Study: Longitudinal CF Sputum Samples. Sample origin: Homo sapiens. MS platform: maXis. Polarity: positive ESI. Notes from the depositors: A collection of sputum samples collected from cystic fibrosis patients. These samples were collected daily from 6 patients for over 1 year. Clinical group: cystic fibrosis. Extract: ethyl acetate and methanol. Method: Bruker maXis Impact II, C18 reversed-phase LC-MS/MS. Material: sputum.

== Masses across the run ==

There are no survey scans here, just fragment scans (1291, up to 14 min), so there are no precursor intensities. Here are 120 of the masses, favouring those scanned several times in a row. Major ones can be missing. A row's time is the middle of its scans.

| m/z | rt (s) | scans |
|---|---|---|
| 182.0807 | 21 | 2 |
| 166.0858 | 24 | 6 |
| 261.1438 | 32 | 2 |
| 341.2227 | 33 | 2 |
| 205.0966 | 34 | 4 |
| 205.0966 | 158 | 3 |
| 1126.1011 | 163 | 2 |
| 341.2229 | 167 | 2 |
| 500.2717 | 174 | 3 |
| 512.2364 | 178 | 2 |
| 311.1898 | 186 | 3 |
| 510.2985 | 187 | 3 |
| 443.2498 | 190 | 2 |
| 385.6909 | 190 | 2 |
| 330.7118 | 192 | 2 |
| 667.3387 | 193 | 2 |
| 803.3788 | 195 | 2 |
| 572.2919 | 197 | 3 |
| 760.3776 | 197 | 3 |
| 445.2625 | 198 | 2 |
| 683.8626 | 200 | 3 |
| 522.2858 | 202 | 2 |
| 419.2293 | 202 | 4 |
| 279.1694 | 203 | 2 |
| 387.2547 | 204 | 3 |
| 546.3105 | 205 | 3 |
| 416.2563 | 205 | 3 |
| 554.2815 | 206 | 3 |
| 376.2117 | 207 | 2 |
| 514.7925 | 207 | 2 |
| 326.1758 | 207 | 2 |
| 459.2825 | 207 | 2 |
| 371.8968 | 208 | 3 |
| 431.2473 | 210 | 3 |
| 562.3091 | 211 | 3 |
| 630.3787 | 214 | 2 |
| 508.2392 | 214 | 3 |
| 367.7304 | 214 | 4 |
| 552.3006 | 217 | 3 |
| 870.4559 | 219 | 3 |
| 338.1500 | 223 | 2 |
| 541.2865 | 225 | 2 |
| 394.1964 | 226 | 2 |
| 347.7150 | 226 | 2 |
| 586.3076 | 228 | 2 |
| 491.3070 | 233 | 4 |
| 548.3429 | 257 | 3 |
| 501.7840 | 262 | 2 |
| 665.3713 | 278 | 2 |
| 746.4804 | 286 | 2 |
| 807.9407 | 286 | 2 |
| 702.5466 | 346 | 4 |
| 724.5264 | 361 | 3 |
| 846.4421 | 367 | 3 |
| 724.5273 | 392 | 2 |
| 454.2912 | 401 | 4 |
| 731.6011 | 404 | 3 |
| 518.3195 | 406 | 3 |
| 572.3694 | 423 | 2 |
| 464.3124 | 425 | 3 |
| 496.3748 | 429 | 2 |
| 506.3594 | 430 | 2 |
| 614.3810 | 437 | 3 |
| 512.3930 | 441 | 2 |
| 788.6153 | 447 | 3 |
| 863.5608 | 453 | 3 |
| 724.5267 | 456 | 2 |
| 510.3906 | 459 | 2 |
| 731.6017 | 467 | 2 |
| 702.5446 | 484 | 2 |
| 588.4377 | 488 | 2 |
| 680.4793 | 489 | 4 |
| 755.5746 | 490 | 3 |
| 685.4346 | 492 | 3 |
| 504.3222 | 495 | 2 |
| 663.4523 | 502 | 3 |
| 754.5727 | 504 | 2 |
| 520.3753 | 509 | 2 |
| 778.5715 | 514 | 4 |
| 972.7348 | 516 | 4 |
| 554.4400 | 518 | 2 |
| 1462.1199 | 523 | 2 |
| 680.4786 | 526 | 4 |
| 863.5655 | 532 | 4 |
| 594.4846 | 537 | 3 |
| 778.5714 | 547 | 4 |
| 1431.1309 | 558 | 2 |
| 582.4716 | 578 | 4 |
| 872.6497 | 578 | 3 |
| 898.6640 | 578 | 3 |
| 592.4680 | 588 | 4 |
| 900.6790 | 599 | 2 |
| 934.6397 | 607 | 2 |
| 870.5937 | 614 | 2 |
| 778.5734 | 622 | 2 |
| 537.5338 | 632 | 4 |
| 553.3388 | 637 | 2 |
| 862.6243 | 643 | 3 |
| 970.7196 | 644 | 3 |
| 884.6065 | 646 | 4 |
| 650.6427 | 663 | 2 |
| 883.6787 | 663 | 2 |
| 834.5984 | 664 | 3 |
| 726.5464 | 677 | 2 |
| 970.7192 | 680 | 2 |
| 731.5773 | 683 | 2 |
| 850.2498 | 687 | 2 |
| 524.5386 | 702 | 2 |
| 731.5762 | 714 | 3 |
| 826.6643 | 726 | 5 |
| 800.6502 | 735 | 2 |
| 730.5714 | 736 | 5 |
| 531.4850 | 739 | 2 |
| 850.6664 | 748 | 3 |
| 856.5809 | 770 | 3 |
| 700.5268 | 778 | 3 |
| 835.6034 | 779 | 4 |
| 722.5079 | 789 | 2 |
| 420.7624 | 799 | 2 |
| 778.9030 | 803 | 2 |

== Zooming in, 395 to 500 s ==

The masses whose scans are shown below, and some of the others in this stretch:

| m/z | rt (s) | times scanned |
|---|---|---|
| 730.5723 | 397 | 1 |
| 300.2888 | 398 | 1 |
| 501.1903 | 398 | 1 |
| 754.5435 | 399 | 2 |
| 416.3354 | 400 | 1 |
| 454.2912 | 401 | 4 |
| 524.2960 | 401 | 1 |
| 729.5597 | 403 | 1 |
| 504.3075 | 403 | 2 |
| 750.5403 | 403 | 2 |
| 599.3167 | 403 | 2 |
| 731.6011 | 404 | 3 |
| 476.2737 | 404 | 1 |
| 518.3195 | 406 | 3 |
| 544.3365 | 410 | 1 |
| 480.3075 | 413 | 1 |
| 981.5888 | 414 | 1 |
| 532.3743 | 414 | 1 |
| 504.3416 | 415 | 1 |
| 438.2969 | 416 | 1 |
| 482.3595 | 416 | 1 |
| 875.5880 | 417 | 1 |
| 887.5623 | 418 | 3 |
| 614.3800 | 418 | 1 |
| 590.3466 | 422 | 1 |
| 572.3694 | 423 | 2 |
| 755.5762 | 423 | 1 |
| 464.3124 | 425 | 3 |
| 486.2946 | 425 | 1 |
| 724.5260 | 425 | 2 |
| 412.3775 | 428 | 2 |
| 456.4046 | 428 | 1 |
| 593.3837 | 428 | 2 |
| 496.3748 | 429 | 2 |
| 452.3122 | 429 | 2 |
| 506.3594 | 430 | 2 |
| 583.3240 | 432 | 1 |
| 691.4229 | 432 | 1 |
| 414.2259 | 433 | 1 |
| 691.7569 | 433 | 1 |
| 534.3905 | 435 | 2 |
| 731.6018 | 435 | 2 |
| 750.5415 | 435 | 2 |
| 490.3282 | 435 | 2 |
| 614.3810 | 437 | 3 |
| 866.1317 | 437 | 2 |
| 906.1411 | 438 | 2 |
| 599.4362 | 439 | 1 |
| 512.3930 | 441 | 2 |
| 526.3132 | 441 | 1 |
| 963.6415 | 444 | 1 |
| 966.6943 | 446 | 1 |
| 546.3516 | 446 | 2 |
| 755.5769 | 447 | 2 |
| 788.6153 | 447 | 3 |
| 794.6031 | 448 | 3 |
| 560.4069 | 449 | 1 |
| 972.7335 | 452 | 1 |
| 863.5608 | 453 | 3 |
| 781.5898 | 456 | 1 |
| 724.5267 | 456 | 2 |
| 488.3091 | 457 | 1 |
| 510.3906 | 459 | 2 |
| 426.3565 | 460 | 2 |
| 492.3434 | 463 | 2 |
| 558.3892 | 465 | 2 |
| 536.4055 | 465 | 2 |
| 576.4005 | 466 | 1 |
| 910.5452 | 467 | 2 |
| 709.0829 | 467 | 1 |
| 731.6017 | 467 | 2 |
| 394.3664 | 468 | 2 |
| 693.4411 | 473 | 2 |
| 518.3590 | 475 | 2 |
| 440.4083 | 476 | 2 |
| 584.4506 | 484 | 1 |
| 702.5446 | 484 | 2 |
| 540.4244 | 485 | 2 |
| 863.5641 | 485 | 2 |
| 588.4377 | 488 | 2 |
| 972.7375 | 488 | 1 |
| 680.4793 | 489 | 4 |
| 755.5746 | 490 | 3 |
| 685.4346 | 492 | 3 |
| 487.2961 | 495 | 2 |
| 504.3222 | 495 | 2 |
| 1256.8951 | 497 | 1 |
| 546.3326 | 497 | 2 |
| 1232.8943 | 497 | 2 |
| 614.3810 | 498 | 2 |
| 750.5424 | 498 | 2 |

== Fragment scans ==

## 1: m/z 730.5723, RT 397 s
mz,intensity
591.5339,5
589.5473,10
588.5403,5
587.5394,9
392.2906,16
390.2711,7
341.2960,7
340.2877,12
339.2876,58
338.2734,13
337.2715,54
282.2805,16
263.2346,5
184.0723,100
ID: Ion formula C41H81NO7P+; adduct and structure open. Likely class: Glycerophospholipids.
Peak assignments: 339.2876: C21H39O3+; 392.2906: C20H43NO4P+; 587.5394: C39H71O3+; 591.5339: C38H71O4+

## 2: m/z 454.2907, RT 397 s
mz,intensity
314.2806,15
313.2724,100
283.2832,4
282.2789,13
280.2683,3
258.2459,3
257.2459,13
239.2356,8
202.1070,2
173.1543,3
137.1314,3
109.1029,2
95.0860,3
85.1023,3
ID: lysophosphatidylethanolamine; LPE 16:0; C21H44NO7P; [M+H]+. Branching and the place of the chain on the backbone are not determined.
Peak assignments: 239.2356: C16H31O+; 257.2459: C16H33O2+; 282.2789: C18H36NO+; 313.2724: C19H37O3+

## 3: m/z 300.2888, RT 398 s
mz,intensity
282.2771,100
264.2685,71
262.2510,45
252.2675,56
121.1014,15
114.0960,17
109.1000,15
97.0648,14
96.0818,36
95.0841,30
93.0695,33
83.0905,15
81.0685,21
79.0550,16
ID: Ion formula C18H38NO2+; adduct and structure open.

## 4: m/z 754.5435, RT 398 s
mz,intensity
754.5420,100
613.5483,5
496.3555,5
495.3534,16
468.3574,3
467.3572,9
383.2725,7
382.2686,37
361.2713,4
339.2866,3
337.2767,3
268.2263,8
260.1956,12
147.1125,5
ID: Small ions: 147.1125 C6H15N2O2+.

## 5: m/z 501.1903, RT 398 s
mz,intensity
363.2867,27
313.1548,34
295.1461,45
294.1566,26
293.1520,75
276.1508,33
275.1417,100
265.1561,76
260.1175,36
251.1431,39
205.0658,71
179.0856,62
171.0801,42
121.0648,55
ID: Tentatively Fluticasone propionate, CCC(=O)OC1(C(=O)SCF)C(C)CC2C3CC(F)C4=CC(=O)C=CC4(C)C3(F)C(O)CC21C (C25H31F3O5S, [M+H]+).
Peak assignments: 171.0801: C12H11O+; 275.1417: C20H19O+; 276.1508: C17H21FO2+•; 293.1520: C20H21O2+
Candidates for C25H31F3O5S [M+H]+, with the chance of each: Fluticasone propionate, CCC(=O)OC1(C(=O)SCF)C(C)CC2C3CC(F)C4=CC(=O)C=CC4(C)C3(F)C(O)CC21C (0.65); none of these (0.35)

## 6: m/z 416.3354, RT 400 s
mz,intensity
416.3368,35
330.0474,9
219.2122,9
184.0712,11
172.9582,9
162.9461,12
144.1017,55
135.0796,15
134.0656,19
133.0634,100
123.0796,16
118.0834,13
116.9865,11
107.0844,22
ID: Tentative composition C23H46NO5+. A better scan would help confirm this.

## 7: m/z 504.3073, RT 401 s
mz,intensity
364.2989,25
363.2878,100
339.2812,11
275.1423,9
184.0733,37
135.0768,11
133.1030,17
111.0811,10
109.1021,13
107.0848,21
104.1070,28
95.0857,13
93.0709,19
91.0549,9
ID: Ion formula C25H47NO7P+; adduct and structure open. Likely class: Glycerophospholipids.
Peak assignments: 91.0549: C7H7+; 95.0857: C7H11+; 104.1070: C5H14NO+; 107.0848: C8H11+; 111.0811: C7H11O+; 275.1423: C20H19O+; 363.2878: C23H39O3+

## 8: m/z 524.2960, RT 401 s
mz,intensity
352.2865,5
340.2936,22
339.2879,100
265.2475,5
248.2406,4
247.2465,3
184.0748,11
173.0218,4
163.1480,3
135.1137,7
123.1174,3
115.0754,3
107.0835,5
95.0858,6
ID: C24H47NO9P+; most likely C24H46NO9P as [M+H]+. No structure assigned. Likely class: Glycerophospholipids. A better scan would help confirm this.
Peak assignments: 95.0858: C7H11+; 339.2879: C21H39O3+

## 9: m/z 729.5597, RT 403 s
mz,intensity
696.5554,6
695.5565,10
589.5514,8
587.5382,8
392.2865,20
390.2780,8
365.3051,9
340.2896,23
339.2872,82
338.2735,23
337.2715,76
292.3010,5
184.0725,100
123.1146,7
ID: Ion formula C41H79NO7P+; adduct and structure open. The selected precursor is its M+1 isotope peak.

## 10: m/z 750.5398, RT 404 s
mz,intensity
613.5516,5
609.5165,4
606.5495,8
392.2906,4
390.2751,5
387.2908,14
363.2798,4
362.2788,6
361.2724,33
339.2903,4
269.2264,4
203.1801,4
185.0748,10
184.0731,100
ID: Ion formula C43H77NO7P+; adduct and structure open.
Peak assignments: 361.2724: C23H37O3+; 387.2908: C28H37N+•; 390.2751: C20H41NO4P+; 392.2906: C20H43NO4P+

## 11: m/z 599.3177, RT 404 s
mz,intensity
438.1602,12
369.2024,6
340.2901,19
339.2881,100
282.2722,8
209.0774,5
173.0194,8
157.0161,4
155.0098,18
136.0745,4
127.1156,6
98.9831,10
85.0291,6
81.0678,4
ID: Likely the lipid LPI 18:1 (C27H51O12P, [M+H]+).
Peak assignments: 85.0291: C4H5O2+; 98.9831: H4O4P+; 155.0098: C3H8O5P+; 339.2881: C21H39O3+; 369.2024: C16H34O7P+

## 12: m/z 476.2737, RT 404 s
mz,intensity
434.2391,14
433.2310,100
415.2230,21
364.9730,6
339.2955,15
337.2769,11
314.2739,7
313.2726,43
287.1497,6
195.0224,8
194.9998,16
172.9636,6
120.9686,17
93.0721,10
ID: Elutes with scan 2, and together they fit one molecule, C21H44NO7P, as [M+H]+ there and [M+Na]+ here. Likely the lipid LPE 16:0 (C21H44NO7P, [M+Na]+).
Peak assignments: 120.9686: C2H2O4P+; 313.2726: C19H37O3+; 433.2310: C19H39NaO7P+ (C2H5N lost)

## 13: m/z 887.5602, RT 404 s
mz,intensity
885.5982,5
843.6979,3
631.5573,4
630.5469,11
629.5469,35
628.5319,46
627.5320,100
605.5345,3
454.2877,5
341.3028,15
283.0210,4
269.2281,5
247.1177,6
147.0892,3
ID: C47H84O13P+; most likely C47H83O13P as [M+H]+. No structure assigned. Likely class: Glycerophospholipids.
Peak assignments: 247.1177: C11H19O6+; 283.0210: C8H12O9P+; 627.5320: C41H71O4+; 629.5469: C41H73O4+

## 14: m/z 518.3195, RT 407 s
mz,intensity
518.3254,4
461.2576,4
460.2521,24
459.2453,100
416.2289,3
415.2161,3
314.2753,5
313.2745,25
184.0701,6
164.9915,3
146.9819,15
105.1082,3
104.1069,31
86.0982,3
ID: Ion formula C24H50NNaO7P+; adduct and structure open.

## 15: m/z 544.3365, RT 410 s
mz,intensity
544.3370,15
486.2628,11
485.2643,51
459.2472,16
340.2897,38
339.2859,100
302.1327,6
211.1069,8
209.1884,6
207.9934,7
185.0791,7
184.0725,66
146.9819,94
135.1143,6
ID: C26H52NNaO7P+; most likely C26H52NO7P as [M+Na]+. No structure assigned. Likely class: Glycerophospholipids.
Peak assignments: 146.9819: C2H5NaO4P+; 339.2859: C19H40NaO3+; 459.2472: C21H41NaO7P+ (C5H11N lost); 485.2643: C23H43NaO7P+ (C3H9N lost); 544.3370: precursor

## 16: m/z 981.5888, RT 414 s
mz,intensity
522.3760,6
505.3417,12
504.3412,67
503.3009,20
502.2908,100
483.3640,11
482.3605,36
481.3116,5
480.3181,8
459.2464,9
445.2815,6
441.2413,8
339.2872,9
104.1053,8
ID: Tentative composition C46H92N2NaO14P2+. Another ion of the same compound would help confirm this.
Peak assignments: 339.2872: C19H40NaO3+; 504.3412: C24H52NNaO6P+

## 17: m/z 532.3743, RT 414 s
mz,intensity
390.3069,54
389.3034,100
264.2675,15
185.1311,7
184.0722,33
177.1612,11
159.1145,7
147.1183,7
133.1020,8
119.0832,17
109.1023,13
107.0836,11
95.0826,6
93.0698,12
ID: Tentative composition C28H55NO6P+. Likely class: Glycerophospholipids. A better scan would help confirm this.
Peak assignments: 93.0698: C7H9+; 185.1311: C14H17+; 264.2675: C18H34N+; 389.3034: C25H41O3+

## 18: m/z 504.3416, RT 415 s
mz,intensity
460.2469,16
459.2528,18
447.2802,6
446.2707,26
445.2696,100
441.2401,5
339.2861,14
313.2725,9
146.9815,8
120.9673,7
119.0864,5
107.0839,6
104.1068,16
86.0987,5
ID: A weak lead: LPC O-16:0, C24H52NO6P, [M+Na]+.
Peak assignments: 104.1068: C5H14NO+; 120.9673: C2H2O4P+; 146.9815: C2H5NaO4P+; 313.2725: C19H37O3+; 339.2861: C19H40NaO3+; 445.2696: C21H43NaO6P+ (C3H9N lost)

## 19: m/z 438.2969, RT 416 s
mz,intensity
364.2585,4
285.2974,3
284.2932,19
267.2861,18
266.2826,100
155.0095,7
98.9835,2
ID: [M+H]+ of LPE O-16:1, C21H44NO6P; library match, given at the level the spectrum supports. (ether lysophosphatidylethanolamine).
Peak assignments: 98.9835: H4O4P+; 155.0095: C3H8O5P+; 284.2932: C18H38NO+

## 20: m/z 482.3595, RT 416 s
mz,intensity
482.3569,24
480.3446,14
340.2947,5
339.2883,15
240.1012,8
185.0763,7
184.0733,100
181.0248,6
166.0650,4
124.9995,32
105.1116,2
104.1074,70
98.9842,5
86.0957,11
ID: Appears at about the same time as scan 18, and the two masses fit one molecule, C24H52NO6P, as [M+Na]+ there and [M+H]+ here. Likely the lipid LPC O-16:0 (C24H52NO6P, [M+H]+).
Peak assignments: 86.0957: C5H12N+; 98.9842: H4O4P+; 104.1074: C5H14NO+; 124.9995: C2H6O4P+; 181.0248: C5H10O5P+; 339.2883: C21H39O3+; 482.3569: precursor

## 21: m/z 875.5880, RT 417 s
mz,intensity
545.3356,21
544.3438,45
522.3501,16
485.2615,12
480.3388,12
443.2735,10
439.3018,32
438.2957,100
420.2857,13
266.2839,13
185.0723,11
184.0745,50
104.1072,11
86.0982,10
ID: Elutes with scan 19, and the two masses fit one molecule, C21H44NO6P, as [M+H]+ there and [2M+H]+ here. The ion is then C42H89N2O12P2+.
Peak assignments: 104.1072: C5H14NO+; 266.2839: C18H36N+; 420.2857: C21H43NO5P+; 438.2957: C21H45NO6P+; 485.2615: C20H42N2O9P+; 545.3356: C25H55O8P2+

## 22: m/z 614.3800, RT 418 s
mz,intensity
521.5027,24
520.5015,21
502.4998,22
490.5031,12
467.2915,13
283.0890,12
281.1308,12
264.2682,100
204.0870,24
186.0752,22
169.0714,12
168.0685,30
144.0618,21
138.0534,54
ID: Not annotated.

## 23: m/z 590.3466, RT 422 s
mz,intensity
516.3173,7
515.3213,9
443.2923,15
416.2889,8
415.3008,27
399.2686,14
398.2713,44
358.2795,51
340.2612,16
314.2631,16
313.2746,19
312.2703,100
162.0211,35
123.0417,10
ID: C28H52N3O8S+; most likely C28H51N3O8S as [M+H]+. No structure assigned. A better scan would help confirm this.
Peak assignments: 162.0211: C5H8NO3S+; 312.2703: C19H38NS+; 398.2713: C22H40NO3S+; 399.2686: C17H39N2O8+; 443.2923: C23H43N2O4S+

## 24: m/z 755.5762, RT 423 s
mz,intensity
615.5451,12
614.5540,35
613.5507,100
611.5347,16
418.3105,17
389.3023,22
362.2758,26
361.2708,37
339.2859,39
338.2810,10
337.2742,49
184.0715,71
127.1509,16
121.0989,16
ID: No confident match or formula.

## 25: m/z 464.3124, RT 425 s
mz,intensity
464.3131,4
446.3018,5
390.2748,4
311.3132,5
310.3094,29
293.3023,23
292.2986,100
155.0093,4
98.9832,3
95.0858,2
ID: LPE O-18:2, C23H46NO6P, [M+H]+ (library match). Compound class: ether lysophosphatidylethanolamine.
Peak assignments: 155.0093: C3H8O5P+; 292.2986: C20H38N+; 310.3094: C20H40NO+; 390.2748: C20H41NO4P+ (C3H6O2 lost); 446.3018: C23H45NO5P+ (H2O lost); 464.3131: precursor

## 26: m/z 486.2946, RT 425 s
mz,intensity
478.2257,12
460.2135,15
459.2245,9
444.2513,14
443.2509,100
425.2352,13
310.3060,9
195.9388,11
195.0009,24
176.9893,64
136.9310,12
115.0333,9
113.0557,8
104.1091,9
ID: Elutes with scan 25, and the two masses fit one molecule, C23H46NO6P, as [M+H]+ there and [M+Na]+ here. A weak lead: LPE O-18:2, C23H46NO6P, [M+Na]+.

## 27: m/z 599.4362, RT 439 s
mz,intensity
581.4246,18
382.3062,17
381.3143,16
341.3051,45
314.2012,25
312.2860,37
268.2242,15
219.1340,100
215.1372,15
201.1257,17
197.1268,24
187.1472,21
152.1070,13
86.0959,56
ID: Losses from the precursor: H2O to 581.4246. Small ions: 152.1070 C9H14NO+, 86.0959 C5H12N+. Possible markers: 86.0959 (leucine or isoleucine immonium).

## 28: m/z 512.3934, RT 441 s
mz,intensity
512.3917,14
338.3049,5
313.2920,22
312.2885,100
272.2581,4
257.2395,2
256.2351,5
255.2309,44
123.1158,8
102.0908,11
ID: Tentative composition C29H54NO6+. A better scan would help confirm this.
Peak assignments: 102.0908: C5H12NO+; 123.1158: C9H15+; 255.2309: C16H31O2+; 272.2581: C16H34NO2+; 312.2885: C19H38NO2+; 338.3049: C21H40NO2+; 512.3917: precursor

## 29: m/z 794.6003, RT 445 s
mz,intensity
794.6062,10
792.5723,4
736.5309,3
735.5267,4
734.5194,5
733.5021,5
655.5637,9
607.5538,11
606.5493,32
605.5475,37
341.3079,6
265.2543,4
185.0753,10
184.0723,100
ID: A weak lead: PC O-38:5, C46H84NO7P, [M+H]+. A better scan would help confirm this.
Peak assignments: 605.5475: C39H73O4+; 655.5637: C43H75O4+; 794.6062: precursor

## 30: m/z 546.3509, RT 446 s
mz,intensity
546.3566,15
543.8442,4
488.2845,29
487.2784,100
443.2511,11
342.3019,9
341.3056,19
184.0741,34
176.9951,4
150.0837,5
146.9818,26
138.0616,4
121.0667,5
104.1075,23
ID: A weak lead: LPC 18:0, C26H54NO7P, [M+Na]+.
Peak assignments: 104.1075: C5H14NO+; 146.9818: C2H5NaO4P+; 443.2511: C21H41NaO6P+; 487.2784: C23H45NaO7P+ (C3H9N lost); 546.3566: precursor

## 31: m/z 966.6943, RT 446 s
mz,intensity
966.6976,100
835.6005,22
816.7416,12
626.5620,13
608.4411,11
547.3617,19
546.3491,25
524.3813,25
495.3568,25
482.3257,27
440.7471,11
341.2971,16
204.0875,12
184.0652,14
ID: Tentative composition C51H101NO13P+. A better scan would help confirm this.

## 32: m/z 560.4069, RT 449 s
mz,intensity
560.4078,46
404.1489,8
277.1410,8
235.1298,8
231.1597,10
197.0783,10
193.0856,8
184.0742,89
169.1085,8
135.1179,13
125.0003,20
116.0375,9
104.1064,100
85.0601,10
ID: A weak lead: LPC O-22:3, C30H58NO6P, [M+H]+.
Peak assignments: 104.1064: C5H14NO+; 125.0003: C2H6O4P+; 193.0856: C11H13O3+; 560.4078: precursor

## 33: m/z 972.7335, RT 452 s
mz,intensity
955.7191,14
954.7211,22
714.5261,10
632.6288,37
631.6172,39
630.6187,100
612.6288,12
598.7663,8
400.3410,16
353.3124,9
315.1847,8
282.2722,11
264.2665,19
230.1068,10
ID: C54H102NO13+; most likely C54H101NO13 as [M+H]+. No structure assigned.
Peak assignments: 400.3410: C23H46NO4+; 612.6288: C39H82NO3+; 630.6187: C42H80NO2+; 954.7211: C54H100NO12+ (H2O lost)

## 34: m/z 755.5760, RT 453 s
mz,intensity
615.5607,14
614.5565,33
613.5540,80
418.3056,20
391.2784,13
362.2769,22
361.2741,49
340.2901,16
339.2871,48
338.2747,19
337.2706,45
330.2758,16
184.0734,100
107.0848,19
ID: Ion formula C43H81NO7P+; adduct and structure open. Likely class: Glycerophospholipids. The selected precursor is its M+1 isotope peak.

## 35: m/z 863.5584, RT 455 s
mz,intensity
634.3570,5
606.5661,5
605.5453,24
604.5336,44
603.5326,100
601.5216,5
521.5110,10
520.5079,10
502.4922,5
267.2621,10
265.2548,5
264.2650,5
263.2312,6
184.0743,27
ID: C45H84O13P+; most likely C45H83O13P as [M+H]+. No structure assigned. A better scan would help confirm this.
Peak assignments: 603.5326: C39H71O4+

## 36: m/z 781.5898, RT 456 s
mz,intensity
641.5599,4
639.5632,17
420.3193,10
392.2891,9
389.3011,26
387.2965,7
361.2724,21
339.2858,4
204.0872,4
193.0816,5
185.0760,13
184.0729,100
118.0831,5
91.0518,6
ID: Tentative composition C45H83NO7P+.

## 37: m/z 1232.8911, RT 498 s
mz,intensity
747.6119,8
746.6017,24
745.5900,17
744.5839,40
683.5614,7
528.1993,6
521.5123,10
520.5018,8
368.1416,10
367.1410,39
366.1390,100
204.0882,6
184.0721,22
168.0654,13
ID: Small ions: 168.0654 C8H10NO3+.

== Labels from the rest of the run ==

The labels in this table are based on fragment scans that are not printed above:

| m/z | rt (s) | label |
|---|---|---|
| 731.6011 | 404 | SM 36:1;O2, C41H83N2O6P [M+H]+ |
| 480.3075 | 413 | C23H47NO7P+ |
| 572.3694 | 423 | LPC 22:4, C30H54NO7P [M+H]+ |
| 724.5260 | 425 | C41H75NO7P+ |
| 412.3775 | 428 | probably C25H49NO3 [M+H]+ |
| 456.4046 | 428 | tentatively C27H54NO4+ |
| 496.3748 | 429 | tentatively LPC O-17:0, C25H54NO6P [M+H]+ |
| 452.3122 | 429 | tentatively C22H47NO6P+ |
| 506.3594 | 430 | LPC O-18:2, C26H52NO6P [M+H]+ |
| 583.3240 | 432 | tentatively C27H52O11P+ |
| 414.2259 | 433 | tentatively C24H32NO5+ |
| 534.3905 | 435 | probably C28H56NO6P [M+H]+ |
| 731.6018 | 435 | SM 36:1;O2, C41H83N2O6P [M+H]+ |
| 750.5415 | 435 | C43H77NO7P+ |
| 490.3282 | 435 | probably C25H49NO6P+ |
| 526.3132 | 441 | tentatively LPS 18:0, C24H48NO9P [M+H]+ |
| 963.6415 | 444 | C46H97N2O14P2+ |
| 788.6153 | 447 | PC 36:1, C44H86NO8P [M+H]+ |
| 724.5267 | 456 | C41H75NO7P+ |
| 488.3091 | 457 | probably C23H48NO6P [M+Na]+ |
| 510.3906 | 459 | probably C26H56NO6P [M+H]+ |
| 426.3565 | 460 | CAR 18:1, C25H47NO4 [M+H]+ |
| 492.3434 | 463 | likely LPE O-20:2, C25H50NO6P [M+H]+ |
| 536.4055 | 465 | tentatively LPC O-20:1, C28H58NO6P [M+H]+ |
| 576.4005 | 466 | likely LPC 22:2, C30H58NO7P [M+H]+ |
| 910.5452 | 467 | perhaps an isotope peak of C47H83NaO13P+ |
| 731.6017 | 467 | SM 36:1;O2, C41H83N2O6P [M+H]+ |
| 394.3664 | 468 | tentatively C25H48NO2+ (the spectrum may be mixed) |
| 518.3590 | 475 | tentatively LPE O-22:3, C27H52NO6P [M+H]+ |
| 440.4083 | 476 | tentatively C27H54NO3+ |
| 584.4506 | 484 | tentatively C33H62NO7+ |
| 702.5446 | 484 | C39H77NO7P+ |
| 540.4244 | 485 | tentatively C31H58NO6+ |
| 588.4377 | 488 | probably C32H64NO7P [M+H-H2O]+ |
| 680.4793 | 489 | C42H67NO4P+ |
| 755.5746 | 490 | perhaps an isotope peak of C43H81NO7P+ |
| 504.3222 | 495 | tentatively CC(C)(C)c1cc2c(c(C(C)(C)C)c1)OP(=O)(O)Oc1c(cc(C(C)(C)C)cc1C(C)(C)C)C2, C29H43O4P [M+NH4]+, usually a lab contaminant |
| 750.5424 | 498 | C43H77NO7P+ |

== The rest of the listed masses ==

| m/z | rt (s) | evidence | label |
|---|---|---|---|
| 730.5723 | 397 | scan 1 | C41H81NO7P+ |
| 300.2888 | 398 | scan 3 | probably C18H38NO2+ |
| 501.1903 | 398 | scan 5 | tentatively Fluticasone propionate, C25H31F3O5S [M+H]+ |
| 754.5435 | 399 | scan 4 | unlabelled |
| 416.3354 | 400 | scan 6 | tentatively C23H46NO5+ |
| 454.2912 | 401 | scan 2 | LPE 16:0, C21H44NO7P [M+H]+ |
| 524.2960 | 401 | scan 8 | probably C24H46NO9P [M+H]+ |
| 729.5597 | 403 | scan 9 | perhaps an isotope peak of C41H79NO7P+ |
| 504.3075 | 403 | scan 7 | C25H47NO7P+ |
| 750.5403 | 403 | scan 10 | C43H77NO7P+ |
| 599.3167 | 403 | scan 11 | likely LPI 18:1, C27H51O12P [M+H]+ |
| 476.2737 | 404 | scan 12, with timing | probably [M+Na]+ of the molecule that gives 454.2912 (LPE 16:0) |
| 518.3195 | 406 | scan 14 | probably C24H50NNaO7P+ |
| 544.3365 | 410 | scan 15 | probably C26H52NO7P [M+Na]+ |
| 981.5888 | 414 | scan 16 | tentatively C46H92N2NaO14P2+ |
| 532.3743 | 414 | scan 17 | tentatively C28H55NO6P+ |
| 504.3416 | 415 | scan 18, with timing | probably [M+Na]+ of the molecule that gives 482.3595 (likely LPC O-16:0) |
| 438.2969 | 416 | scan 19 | putatively LPE O-16:1, C21H44NO6P [M+H]+ |
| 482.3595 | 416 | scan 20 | likely LPC O-16:0, C24H52NO6P [M+H]+ |
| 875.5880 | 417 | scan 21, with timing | probably [2M+H]+ of the molecule that gives 438.2969 (putatively LPE O-16:1) |
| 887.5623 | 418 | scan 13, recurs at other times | probably C47H83O13P [M+H]+ (perhaps background, or a peak's tail) |
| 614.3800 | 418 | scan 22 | unlabelled |
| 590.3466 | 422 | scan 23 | probably C28H51N3O8S [M+H]+ |
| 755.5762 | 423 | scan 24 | unlabelled |
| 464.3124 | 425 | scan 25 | putatively LPE O-18:2, C23H46NO6P [M+H]+ |
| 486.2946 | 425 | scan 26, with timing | probably [M+Na]+ of the molecule that gives 464.3124 (putatively LPE O-18:2) |
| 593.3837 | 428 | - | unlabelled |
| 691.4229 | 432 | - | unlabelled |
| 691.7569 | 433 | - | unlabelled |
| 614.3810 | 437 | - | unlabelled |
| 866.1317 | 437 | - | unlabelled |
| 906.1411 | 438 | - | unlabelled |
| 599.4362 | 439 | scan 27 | unlabelled |
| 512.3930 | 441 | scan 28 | tentatively C29H54NO6+ |
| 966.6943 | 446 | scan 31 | tentatively C51H101NO13P+ |
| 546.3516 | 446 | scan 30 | tentatively LPC 18:0, C26H54NO7P [M+Na]+ |
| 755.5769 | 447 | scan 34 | perhaps an isotope peak of C43H81NO7P+ |
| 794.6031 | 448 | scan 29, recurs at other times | tentatively PC O-38:5, C46H84NO7P [M+H]+ (perhaps background, or a peak's tail) |
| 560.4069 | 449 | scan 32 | tentatively LPC O-22:3, C30H58NO6P [M+H]+ |
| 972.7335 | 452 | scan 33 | probably C54H101NO13 [M+H]+ |
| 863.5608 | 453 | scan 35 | probably C45H83O13P [M+H]+ |
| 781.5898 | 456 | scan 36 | perhaps an isotope peak of C45H83NO7P+ |
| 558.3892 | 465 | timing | probably [M+Na]+ of the molecule that gives 536.4055 (tentatively LPC O-20:1) |
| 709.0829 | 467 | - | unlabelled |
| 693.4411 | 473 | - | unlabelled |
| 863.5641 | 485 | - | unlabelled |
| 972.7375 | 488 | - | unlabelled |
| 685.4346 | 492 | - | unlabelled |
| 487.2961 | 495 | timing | probably [M+H]+ of the molecule that gives 504.3222 (C29H43O4P), usually a lab contaminant |
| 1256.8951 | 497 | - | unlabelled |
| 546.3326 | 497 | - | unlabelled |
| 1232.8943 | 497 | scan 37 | unlabelled |
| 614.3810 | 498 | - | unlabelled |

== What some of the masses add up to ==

- At 401 s, 2 masses probably come from one molecule, LPE 16:0 (C21H44NO7P): 454.2912 [M+H]+ and 476.2737 [M+Na]+.
- At 416 s, 2 masses probably come from one molecule, putatively LPE O-16:1 (C21H44NO6P): 438.2969 [M+H]+ and 875.5880 [2M+H]+.
- At 416 s, 2 masses probably come from one molecule, likely LPC O-16:0 (C24H52NO6P): 482.3595 [M+H]+ and 504.3416 [M+Na]+.
- At 425 s, 2 masses probably come from one molecule, putatively LPE O-18:2 (C23H46NO6P): 464.3124 [M+H]+ and 486.2946 [M+Na]+.
- At 465 s, 2 masses probably come from one molecule, tentatively LPC O-20:1 (C28H58NO6P): 536.4055 [M+H]+ and 558.3892 [M+Na]+.
- At 495 s, 2 masses probably come from one molecule, tentatively CC(C)(C)c1cc2c(c(C(C)(C)C)c1)OP(=O)(O)Oc1c(cc(C(C)(C)C)cc1C(C)(C)C)C2 (C29H43O4P), usually a lab contaminant: 504.3222 [M+NH4]+ and 487.2961 [M+H]+.